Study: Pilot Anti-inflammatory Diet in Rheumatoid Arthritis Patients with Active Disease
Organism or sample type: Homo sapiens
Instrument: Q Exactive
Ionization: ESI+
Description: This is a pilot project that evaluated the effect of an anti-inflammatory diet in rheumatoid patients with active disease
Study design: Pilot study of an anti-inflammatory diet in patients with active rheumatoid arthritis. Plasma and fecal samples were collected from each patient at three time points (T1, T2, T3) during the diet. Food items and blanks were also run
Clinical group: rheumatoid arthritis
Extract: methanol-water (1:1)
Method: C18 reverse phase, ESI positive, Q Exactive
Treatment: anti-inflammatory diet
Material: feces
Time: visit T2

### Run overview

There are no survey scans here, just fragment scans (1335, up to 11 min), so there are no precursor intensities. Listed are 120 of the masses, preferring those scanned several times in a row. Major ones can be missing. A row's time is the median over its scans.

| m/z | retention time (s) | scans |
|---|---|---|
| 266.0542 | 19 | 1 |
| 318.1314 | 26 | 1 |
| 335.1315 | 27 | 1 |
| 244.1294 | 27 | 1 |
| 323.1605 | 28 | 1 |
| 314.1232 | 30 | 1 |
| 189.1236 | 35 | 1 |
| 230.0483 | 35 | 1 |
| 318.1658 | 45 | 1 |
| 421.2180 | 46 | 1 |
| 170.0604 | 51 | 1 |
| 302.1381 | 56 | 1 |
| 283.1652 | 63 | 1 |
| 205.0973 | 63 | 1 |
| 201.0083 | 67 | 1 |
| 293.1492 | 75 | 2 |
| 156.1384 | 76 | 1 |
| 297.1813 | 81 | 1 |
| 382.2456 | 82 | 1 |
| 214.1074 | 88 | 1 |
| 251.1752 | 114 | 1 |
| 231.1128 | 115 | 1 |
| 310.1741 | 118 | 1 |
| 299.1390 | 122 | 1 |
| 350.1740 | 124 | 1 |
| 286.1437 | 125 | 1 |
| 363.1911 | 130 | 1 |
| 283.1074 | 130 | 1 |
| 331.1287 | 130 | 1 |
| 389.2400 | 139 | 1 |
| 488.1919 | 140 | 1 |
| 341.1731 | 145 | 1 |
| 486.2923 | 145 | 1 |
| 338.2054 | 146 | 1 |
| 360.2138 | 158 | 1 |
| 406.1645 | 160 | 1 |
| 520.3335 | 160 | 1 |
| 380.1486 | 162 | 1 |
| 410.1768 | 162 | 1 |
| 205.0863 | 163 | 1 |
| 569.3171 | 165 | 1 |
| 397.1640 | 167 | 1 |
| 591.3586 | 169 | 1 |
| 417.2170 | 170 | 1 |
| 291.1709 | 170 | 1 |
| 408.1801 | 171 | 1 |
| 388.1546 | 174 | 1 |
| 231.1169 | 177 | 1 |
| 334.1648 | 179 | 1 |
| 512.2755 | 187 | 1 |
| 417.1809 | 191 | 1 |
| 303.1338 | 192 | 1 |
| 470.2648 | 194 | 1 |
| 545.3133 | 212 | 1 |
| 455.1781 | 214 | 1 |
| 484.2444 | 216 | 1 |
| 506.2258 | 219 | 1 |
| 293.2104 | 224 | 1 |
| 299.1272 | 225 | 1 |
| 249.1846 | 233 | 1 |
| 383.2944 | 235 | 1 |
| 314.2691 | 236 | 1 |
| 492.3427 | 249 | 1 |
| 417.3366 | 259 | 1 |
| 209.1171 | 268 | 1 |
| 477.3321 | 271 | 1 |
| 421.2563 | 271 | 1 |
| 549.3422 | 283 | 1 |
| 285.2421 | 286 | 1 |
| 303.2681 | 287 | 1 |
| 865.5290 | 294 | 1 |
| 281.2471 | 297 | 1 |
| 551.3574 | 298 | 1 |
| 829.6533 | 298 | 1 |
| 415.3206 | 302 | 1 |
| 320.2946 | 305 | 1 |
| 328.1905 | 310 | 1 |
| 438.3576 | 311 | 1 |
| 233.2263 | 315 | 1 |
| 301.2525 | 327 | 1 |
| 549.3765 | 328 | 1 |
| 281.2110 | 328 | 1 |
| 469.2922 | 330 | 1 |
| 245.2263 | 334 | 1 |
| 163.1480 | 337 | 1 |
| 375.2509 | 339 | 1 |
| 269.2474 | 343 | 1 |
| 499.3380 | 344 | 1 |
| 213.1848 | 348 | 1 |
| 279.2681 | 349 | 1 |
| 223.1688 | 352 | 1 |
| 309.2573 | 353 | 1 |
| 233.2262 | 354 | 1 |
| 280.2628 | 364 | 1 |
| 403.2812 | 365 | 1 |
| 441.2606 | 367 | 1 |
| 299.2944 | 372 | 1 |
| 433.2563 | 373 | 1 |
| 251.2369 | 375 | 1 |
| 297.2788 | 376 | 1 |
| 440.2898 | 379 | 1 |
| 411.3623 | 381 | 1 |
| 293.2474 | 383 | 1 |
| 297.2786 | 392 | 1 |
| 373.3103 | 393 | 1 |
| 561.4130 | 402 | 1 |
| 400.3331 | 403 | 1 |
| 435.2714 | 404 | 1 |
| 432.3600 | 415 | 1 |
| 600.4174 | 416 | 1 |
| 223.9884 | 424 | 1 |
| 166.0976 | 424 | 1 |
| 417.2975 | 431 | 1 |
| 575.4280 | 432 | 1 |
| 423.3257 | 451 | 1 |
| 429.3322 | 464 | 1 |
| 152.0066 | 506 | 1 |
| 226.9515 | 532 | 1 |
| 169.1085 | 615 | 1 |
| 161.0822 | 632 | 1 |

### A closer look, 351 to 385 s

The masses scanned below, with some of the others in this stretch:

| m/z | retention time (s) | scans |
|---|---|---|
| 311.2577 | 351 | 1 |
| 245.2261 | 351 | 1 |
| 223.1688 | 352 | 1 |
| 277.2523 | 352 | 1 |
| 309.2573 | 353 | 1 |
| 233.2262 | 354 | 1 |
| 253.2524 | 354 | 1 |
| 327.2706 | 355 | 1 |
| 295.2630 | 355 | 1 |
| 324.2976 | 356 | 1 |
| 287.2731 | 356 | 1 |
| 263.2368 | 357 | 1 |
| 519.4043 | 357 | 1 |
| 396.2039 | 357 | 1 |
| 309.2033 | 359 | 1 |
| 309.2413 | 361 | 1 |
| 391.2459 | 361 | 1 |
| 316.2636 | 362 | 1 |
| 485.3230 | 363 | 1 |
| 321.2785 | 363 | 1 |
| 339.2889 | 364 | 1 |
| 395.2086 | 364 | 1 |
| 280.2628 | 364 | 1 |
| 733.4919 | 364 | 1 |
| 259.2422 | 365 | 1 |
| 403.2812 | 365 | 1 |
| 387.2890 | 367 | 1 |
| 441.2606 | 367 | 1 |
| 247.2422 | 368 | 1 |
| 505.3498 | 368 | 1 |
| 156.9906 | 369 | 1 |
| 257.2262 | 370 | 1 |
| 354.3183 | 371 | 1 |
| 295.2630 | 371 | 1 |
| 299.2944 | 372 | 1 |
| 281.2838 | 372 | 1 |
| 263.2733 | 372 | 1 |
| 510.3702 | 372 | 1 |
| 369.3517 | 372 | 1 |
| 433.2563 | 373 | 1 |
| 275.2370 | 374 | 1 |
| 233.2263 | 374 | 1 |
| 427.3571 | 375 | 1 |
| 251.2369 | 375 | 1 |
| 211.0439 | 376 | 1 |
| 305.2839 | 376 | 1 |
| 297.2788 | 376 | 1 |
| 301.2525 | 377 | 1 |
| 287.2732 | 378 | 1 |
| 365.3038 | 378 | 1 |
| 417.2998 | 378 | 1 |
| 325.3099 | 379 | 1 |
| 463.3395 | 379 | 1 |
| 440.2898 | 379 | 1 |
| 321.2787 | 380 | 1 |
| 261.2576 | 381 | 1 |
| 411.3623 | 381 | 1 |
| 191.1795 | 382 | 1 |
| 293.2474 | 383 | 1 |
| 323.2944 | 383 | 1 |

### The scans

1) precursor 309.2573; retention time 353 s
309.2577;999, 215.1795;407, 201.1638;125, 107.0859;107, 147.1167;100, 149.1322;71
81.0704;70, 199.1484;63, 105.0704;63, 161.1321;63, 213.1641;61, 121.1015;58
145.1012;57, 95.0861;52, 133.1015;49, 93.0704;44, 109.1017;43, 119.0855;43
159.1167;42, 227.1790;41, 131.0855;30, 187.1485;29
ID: Ion formula probably C23H33+.
Fragment ions: 309.2577 = precursor; 227.1790 = C17H23+; 215.1795 = C16H23+; 213.1641 = C16H21+; 201.1638 = C15H21+; 199.1484 = C15H19+; 187.1485 = C14H19+; 161.1321 = C12H17+; 159.1167 = C12H15+; 149.1322 = C11H17+; 147.1167 = C11H15+; 145.1012 = C11H13+; 133.1015 = C10H13+; 131.0855 = C10H11+; 121.1015 = C9H13+; 119.0855 = C9H11+; 109.1017 = C8H13+; 107.0859 = C8H11+; 105.0704 = C8H9+; 95.0861 = C7H11+; 93.0704 = C7H9+; 81.0704 = C6H9+

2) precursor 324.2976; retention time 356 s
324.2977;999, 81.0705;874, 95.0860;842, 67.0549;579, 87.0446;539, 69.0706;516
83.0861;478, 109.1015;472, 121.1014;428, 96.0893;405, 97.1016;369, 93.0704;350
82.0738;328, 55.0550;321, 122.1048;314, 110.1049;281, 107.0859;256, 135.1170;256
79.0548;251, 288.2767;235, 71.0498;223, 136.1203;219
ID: Ion formula probably C21H39O2+. The selected precursor is its M+1 isotope peak.

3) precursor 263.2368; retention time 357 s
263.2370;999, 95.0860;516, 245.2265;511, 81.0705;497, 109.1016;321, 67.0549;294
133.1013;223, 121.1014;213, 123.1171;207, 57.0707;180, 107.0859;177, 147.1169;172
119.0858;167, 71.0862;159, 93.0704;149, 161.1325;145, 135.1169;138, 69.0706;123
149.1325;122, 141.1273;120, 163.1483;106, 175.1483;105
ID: Composition C18H31O+; not identified further.
Fragment ions: 263.2370 = precursor; 245.2265 = C18H29+; 175.1483 = C13H19+; 163.1483 = C12H19+; 161.1325 = C12H17+; 149.1325 = C11H17+; 147.1169 = C11H15+; 141.1273 = C9H17O+; 135.1169 = C10H15+; 133.1013 = C10H13+; 123.1171 = C9H15+; 121.1014 = C9H13+; 119.0858 = C9H11+; 109.1016 = C8H13+; 107.0859 = C8H11+; 95.0860 = C7H11+; 93.0704 = C7H9+; 81.0705 = C6H9+; 71.0862 = C5H11+; 69.0706 = C5H9+; 67.0549 = C5H7+; 57.0707 = C4H9+

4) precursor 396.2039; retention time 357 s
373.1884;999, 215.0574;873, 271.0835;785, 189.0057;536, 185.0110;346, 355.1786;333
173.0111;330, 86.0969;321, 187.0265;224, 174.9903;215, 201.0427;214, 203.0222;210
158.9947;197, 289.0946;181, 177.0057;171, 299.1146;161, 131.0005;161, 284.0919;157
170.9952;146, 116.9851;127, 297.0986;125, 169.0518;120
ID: Reads as metal adduct ion.

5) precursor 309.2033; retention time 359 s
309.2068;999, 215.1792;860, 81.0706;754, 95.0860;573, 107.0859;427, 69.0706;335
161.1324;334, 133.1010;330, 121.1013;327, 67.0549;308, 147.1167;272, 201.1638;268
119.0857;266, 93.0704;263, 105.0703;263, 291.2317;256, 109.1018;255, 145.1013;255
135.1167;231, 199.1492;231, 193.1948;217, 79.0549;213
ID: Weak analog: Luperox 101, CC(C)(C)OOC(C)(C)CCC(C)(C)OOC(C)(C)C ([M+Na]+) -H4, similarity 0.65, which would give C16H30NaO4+. Candidate ion formulas, none certain: C16H30NaO4+, score 0.10. Low-mass fragments fit 109.1018 C8H13+, 107.0859 C8H11+, 105.0703 C8H9+, 95.0860 C7H11+, 93.0704 C7H9+, 81.0706 C6H9+, 79.0549 C6H7+, 69.0706 C5H9+, 67.0549 C5H7+.

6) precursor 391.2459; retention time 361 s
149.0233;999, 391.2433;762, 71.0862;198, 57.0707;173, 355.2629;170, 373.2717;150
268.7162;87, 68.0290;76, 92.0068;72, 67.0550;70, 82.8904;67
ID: Low-mass fragments fit 71.0862 C5H11+, 67.0550 C5H7+, 57.0707 C4H9+.

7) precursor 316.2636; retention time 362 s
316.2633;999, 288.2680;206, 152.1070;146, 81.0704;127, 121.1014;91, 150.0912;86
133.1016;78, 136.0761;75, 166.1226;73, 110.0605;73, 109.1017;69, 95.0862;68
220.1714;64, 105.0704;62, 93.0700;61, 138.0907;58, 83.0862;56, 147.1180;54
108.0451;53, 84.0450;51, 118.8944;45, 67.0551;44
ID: Ion formula probably C21H34NO+.
Fragment ions: 316.2633 = precursor; 288.2680 = C20H34N+; 166.1226 = C10H16NO+; 152.1070 = C9H14NO+; 150.0912 = C9H12NO+; 147.1180 = C11H15+; 138.0907 = C8H12NO+; 136.0761 = C8H10NO+; 133.1016 = C10H13+; 121.1014 = C9H13+; 110.0605 = C6H8NO+; 109.1017 = C8H13+; 108.0451 = C6H6NO+; 105.0704 = C8H9+; 95.0862 = C7H11+; 93.0700 = C7H9+; 84.0450 = C4H6NO+; 83.0862 = C6H11+; 81.0704 = C6H9+; 67.0551 = C5H7+
Possible structures for C21H33NO [M+H]+ (probability): CC12CCCCC1CCC1C2CCC2(C)C1CCC2(O)CC#N (13%); CC(=NO)C1=CCC2C3CCC4CCCCC4(C)C3CCC12C (7%); CC12CCCCC1CCC1C2CCC2(C)C(CC#N)CCC12O (5%); not listed (75%)

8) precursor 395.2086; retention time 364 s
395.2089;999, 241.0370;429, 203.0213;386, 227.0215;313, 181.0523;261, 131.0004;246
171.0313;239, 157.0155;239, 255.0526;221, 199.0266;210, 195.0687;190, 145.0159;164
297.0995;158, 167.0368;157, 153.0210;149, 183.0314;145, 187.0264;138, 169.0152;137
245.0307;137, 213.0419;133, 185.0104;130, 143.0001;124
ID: Reads as metal adduct ion.

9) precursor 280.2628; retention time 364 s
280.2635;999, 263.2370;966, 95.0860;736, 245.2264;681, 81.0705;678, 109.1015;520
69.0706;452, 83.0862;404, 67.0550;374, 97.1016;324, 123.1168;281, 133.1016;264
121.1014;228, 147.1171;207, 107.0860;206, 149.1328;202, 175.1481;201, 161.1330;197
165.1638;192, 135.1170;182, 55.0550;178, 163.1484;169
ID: A weak lead: FA 18:2 amide, C18H33NO, [M+H]+.
Fragment ions: 280.2635 = precursor; 263.2370 = C18H31O+; 245.2264 = C18H29+; 165.1638 = C12H21+; 163.1484 = C12H19+; 149.1328 = C11H17+; 147.1171 = C11H15+; 135.1170 = C10H15+; 133.1016 = C10H13+; 123.1168 = C9H15+; 121.1014 = C9H13+; 109.1015 = C8H13+; 107.0860 = C8H11+; 97.1016 = C7H13+; 95.0860 = C7H11+; 83.0862 = C6H11+; 81.0705 = C6H9+; 69.0706 = C5H9+; 67.0550 = C5H7+; 55.0550 = C4H7+

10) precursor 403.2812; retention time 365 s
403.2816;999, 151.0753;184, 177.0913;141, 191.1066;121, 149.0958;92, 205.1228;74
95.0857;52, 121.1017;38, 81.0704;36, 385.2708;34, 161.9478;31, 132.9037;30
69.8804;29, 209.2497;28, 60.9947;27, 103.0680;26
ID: Candidate ion formulas, none certain: C20H39N2O6+, score 0.28; C23H40NaO4+, score 0.18. Losses from the precursor: H2O to 385.2708. Low-mass fragments fit 121.1017 C9H13+, 95.0857 C7H11+, 81.0704 C6H9+.

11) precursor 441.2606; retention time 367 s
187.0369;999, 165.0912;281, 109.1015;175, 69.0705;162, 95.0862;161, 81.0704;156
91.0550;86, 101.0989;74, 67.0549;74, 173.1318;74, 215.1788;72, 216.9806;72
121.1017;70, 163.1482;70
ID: C25H38NaO5+; most likely C25H38O5 as [M+Na]+. No structure assigned.
Fragment ions: 187.0369 = C9H8NaO3+; 165.0912 = C10H13O2+; 163.1482 = C12H19+; 121.1017 = C9H13+; 109.1015 = C8H13+; 95.0862 = C7H11+; 91.0550 = C7H7+; 81.0704 = C6H9+; 69.0705 = C5H9+; 67.0549 = C5H7+

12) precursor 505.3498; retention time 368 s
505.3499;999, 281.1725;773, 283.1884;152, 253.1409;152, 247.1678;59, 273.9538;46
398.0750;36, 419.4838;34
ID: C28H50NaO6+; most likely C28H50O6 as [M+Na]+. No structure assigned.
Fragment ions: 505.3499 = precursor; 283.1884 = C14H28NaO4+; 281.1725 = C14H26NaO4+; 253.1409 = C12H22NaO4+; 247.1678 = C14H24NaO2+

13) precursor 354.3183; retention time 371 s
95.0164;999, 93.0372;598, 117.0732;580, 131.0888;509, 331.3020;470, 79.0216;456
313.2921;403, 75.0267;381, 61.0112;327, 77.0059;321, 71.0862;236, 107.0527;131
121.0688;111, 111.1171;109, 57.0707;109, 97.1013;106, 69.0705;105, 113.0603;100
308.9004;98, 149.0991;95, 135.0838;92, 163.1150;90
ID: Low-mass fragments fit 113.0603 C6H9O2+, 111.1171 C8H15+, 97.1013 C7H13+, 71.0862 C5H11+, 69.0705 C5H9+.

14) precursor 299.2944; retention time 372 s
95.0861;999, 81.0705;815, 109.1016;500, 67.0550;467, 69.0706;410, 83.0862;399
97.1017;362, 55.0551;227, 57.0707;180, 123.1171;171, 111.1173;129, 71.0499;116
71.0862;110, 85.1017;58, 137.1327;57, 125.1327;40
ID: C19H39O2+; most likely C19H38O2 as [M+H]+. No structure assigned.
Fragment ions: 137.1327 = C10H17+; 125.1327 = C9H17+; 123.1171 = C9H15+; 111.1173 = C8H15+; 109.1016 = C8H13+; 97.1017 = C7H13+; 95.0861 = C7H11+; 85.1017 = C6H13+; 83.0862 = C6H11+; 81.0705 = C6H9+; 71.0862 = C5H11+; 71.0499 = C4H7O+; 69.0706 = C5H9+; 67.0550 = C5H7+; 57.0707 = C4H9+; 55.0551 = C4H7+
Possible structures for C19H38O2 [M+H]+ (probability): nonadec-10-ene-1,2-diol, CCCCCCCCC=CCCCCCCCC(O)CO (7%); 10-hydroxynonadecan-2-one, CCCCCCCCCC(O)CCCCCCCC(C)=O (5%); not listed (88%)

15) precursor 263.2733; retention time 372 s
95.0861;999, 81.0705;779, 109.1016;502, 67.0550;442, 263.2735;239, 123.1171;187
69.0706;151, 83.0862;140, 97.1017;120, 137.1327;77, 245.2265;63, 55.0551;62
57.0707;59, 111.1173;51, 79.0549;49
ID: Appears at about the same time as scan 14, and the two masses fit one molecule, C19H38O2, as [M+H]+ there and [M+H-2H2O]+ here. The ion is then C19H35+.
Fragment ions: 263.2735 = precursor; 137.1327 = C10H17+; 123.1171 = C9H15+; 111.1173 = C8H15+; 109.1016 = C8H13+; 97.1017 = C7H13+; 95.0861 = C7H11+; 83.0862 = C6H11+; 81.0705 = C6H9+; 79.0549 = C6H7+; 69.0706 = C5H9+; 67.0550 = C5H7+; 57.0707 = C4H9+; 55.0551 = C4H7+

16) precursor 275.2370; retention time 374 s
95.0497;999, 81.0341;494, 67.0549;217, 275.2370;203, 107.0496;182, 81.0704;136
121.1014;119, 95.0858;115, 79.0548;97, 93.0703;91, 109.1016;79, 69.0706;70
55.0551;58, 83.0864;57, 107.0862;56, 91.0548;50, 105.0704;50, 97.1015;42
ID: Composition C19H31O+; not identified further.
Fragment ions: 275.2370 = precursor; 121.1014 = C9H13+; 109.1016 = C8H13+; 107.0862 = C8H11+; 107.0496 = C7H7O+; 105.0704 = C8H9+; 97.1015 = C7H13+; 95.0858 = C7H11+; 95.0497 = C6H7O+; 93.0703 = C7H9+; 91.0548 = C7H7+; 83.0864 = C6H11+; 81.0704 = C6H9+; 81.0341 = C5H5O+; 79.0548 = C6H7+; 69.0706 = C5H9+; 67.0549 = C5H7+; 55.0551 = C4H7+

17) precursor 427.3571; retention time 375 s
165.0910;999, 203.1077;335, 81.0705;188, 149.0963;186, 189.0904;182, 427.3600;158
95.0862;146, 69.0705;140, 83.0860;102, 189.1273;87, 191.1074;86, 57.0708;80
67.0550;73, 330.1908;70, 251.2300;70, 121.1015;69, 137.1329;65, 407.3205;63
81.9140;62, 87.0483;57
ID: Composition C29H47O2+; not identified further. Class: Prenol lipids.
Fragment ions: 427.3600 = precursor; 203.1077 = C13H15O2+; 191.1074 = C12H15O2+; 189.1273 = C13H17O+; 165.0910 = C10H13O2+; 149.0963 = C10H13O+; 137.1329 = C10H17+; 121.1015 = C9H13+; 95.0862 = C7H11+; 83.0860 = C6H11+; 81.0705 = C6H9+; 69.0705 = C5H9+; 67.0550 = C5H7+; 57.0708 = C4H9+

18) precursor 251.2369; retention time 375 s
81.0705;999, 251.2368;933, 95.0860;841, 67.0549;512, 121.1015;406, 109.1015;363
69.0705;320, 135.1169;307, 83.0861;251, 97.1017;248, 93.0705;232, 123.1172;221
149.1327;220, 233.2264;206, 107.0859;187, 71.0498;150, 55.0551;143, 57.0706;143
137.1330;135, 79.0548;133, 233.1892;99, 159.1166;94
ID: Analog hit: FA 18:1 | [M+H-H2O]+ | delta -14.0157 | -CH2. (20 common, 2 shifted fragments) Ion formula C17H31O+. The scaffold is a hypothesis.
Fragment ions: 251.2368 = precursor; 233.2264 = C17H29+; 149.1327 = C11H17+; 137.1330 = C10H17+; 135.1169 = C10H15+; 123.1172 = C9H15+; 121.1015 = C9H13+; 109.1015 = C8H13+; 107.0859 = C8H11+; 97.1017 = C7H13+; 95.0860 = C7H11+; 93.0705 = C7H9+; 83.0861 = C6H11+; 81.0705 = C6H9+; 79.0548 = C6H7+; 71.0498 = C4H7O+; 69.0705 = C5H9+; 67.0549 = C5H7+; 57.0706 = C4H9+; 55.0551 = C4H7+

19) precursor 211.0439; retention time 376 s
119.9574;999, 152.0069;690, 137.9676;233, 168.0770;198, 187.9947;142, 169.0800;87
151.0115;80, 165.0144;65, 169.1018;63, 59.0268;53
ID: Unassigned.

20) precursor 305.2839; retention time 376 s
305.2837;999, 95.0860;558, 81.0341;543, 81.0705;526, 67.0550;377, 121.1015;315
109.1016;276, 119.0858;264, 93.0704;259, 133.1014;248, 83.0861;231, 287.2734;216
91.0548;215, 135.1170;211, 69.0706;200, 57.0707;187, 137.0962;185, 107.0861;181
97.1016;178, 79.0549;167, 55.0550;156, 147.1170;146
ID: Composition C21H37O+; not identified further.
Fragment ions: 305.2837 = precursor; 287.2734 = C21H35+; 147.1170 = C11H15+; 137.0962 = C9H13O+; 135.1170 = C10H15+; 133.1014 = C10H13+; 121.1015 = C9H13+; 119.0858 = C9H11+; 109.1016 = C8H13+; 107.0861 = C8H11+; 97.1016 = C7H13+; 95.0860 = C7H11+; 93.0704 = C7H9+; 91.0548 = C7H7+; 83.0861 = C6H11+; 81.0705 = C6H9+; 81.0341 = C5H5O+; 79.0549 = C6H7+; 69.0706 = C5H9+; 67.0550 = C5H7+; 57.0707 = C4H9+; 55.0550 = C4H7+

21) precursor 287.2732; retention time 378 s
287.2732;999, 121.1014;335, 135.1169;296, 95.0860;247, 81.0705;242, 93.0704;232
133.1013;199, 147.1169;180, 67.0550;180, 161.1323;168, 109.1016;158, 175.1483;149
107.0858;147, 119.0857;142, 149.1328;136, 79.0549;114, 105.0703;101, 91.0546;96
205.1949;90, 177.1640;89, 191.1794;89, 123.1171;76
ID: Composition C21H35+; not identified further.
Fragment ions: 287.2732 = precursor; 205.1949 = C15H25+; 191.1794 = C14H23+; 177.1640 = C13H21+; 175.1483 = C13H19+; 161.1323 = C12H17+; 149.1328 = C11H17+; 147.1169 = C11H15+; 135.1169 = C10H15+; 133.1013 = C10H13+; 123.1171 = C9H15+; 121.1014 = C9H13+; 119.0857 = C9H11+; 109.1016 = C8H13+; 107.0858 = C8H11+; 105.0703 = C8H9+; 95.0860 = C7H11+; 93.0704 = C7H9+; 91.0546 = C7H7+; 81.0705 = C6H9+; 79.0549 = C6H7+; 67.0550 = C5H7+

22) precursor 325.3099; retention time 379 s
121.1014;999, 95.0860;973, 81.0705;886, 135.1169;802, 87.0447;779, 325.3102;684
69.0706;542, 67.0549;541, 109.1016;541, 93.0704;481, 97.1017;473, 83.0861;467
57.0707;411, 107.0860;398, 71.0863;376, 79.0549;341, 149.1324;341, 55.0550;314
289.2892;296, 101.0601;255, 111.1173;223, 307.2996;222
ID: A weak lead: FA 21:1, C21H40O2, [M+H]+.
Fragment ions: 325.3102 = precursor; 307.2996 = C21H39O+; 289.2892 = C21H37+; 149.1324 = C11H17+; 135.1169 = C10H15+; 121.1014 = C9H13+; 111.1173 = C8H15+; 109.1016 = C8H13+; 107.0860 = C8H11+; 101.0601 = C5H9O2+; 97.1017 = C7H13+; 95.0860 = C7H11+; 93.0704 = C7H9+; 87.0447 = C4H7O2+; 83.0861 = C6H11+; 81.0705 = C6H9+; 79.0549 = C6H7+; 71.0863 = C5H11+; 69.0706 = C5H9+; 67.0549 = C5H7+; 57.0707 = C4H9+; 55.0550 = C4H7+

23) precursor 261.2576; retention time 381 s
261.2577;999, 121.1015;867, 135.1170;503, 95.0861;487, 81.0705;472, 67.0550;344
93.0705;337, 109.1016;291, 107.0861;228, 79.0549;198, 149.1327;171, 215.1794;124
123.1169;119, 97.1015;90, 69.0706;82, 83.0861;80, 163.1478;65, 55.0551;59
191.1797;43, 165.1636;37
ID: Composition C19H33+; not identified further.
Fragment ions: 261.2577 = precursor; 191.1797 = C14H23+; 165.1636 = C12H21+; 163.1478 = C12H19+; 149.1327 = C11H17+; 135.1170 = C10H15+; 123.1169 = C9H15+; 121.1015 = C9H13+; 109.1016 = C8H13+; 107.0861 = C8H11+; 97.1015 = C7H13+; 95.0861 = C7H11+; 93.0705 = C7H9+; 83.0861 = C6H11+; 81.0705 = C6H9+; 79.0549 = C6H7+; 69.0706 = C5H9+; 67.0550 = C5H7+; 55.0551 = C4H7+

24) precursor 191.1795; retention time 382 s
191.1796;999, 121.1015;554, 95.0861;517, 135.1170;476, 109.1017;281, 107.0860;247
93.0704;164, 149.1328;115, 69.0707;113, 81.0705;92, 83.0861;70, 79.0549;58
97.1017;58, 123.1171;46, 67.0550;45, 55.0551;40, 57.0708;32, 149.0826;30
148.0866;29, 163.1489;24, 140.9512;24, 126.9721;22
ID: Composition C14H23+; not identified further.
Fragment ions: 191.1796 = precursor; 163.1489 = C12H19+; 149.1328 = C11H17+; 135.1170 = C10H15+; 123.1171 = C9H15+; 121.1015 = C9H13+; 109.1017 = C8H13+; 107.0860 = C8H11+; 97.1017 = C7H13+; 95.0861 = C7H11+; 93.0704 = C7H9+; 83.0861 = C6H11+; 81.0705 = C6H9+; 79.0549 = C6H7+; 69.0707 = C5H9+; 67.0550 = C5H7+; 57.0708 = C4H9+; 55.0551 = C4H7+

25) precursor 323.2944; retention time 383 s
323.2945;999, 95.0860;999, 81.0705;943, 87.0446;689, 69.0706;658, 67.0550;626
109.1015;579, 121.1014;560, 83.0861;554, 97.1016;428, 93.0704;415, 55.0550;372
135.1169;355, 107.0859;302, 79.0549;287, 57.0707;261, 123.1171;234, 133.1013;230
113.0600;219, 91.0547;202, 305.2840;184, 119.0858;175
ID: Composition C21H39O2+; not identified further. Class: Fatty Acyls.
Fragment ions: 323.2945 = precursor; 305.2840 = C21H37O+; 135.1169 = C10H15+; 133.1013 = C10H13+; 123.1171 = C9H15+; 121.1014 = C9H13+; 119.0858 = C9H11+; 113.0600 = C6H9O2+; 109.1015 = C8H13+; 107.0859 = C8H11+; 97.1016 = C7H13+; 95.0860 = C7H11+; 93.0704 = C7H9+; 91.0547 = C7H7+; 87.0446 = C4H7O2+; 83.0861 = C6H11+; 81.0705 = C6H9+; 79.0549 = C6H7+; 69.0706 = C5H9+; 67.0550 = C5H7+; 57.0707 = C4H9+; 55.0550 = C4H7+

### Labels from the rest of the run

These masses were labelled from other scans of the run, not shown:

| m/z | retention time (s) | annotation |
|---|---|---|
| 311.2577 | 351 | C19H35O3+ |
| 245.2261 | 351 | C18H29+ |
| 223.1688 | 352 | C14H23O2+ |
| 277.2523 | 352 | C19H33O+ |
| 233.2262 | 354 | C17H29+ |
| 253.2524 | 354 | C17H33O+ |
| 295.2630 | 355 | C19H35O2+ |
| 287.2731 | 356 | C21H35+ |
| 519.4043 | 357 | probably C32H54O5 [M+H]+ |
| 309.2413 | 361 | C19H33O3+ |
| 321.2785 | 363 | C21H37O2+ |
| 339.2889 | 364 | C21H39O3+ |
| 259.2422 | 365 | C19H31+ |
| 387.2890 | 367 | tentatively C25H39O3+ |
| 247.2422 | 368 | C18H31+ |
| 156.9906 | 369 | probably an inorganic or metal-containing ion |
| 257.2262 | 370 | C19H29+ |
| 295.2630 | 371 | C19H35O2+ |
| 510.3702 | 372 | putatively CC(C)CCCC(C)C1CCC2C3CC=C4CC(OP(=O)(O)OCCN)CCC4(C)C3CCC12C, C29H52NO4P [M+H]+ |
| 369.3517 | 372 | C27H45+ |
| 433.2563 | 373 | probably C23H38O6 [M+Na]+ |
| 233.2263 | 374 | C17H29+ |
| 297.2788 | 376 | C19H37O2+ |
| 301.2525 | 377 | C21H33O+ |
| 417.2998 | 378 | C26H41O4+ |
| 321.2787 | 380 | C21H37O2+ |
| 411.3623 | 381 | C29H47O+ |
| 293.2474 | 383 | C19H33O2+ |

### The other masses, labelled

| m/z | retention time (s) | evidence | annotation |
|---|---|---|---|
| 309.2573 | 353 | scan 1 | tentatively C23H33+ |
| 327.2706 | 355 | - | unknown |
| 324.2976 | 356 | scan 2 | perhaps an isotope peak of C21H39O2+ |
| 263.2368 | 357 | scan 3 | C18H31O+ |
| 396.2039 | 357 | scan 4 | probably a metal adduct ion |
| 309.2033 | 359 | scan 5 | unknown |
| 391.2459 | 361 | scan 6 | unknown |
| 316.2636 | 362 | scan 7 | tentatively C21H34NO+ |
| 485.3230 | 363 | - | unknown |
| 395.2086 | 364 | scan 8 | probably a metal adduct ion |
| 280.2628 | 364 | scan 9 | tentatively FA 18:2 amide, C18H33NO [M+H]+ |
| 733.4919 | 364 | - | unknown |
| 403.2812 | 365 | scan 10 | unknown |
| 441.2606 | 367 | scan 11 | probably C25H38O5 [M+Na]+ |
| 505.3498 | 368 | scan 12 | probably C28H50O6 [M+Na]+ |
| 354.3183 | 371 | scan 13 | unknown |
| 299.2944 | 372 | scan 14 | probably C19H38O2 [M+H]+ |
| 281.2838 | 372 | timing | probably [M+H-H2O]+ of the molecule that gives 299.2944 (C19H38O2) |
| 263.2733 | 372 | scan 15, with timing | probably [M+H-2H2O]+ of the molecule that gives 299.2944 (C19H38O2) |
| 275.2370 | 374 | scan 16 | C19H31O+ |
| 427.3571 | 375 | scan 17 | C29H47O2+ |
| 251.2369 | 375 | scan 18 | C17H31O+ |
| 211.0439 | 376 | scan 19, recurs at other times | unknown (perhaps background, or a peak's tail) |
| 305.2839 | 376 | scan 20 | C21H37O+ |
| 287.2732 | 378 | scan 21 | C21H35+ |
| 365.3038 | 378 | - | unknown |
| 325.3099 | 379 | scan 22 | tentatively FA 21:1, C21H40O2 [M+H]+ |
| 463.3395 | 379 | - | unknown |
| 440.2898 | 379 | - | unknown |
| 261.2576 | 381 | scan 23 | C19H33+ |
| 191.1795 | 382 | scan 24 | C14H23+ |
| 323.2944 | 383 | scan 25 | C21H39O2+ |

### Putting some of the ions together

- At 372 s, 3 masses probably come from one molecule, C19H38O2: 299.2944 [M+H]+, 281.2838 [M+H-H2O]+ and 263.2733 [M+H-2H2O]+.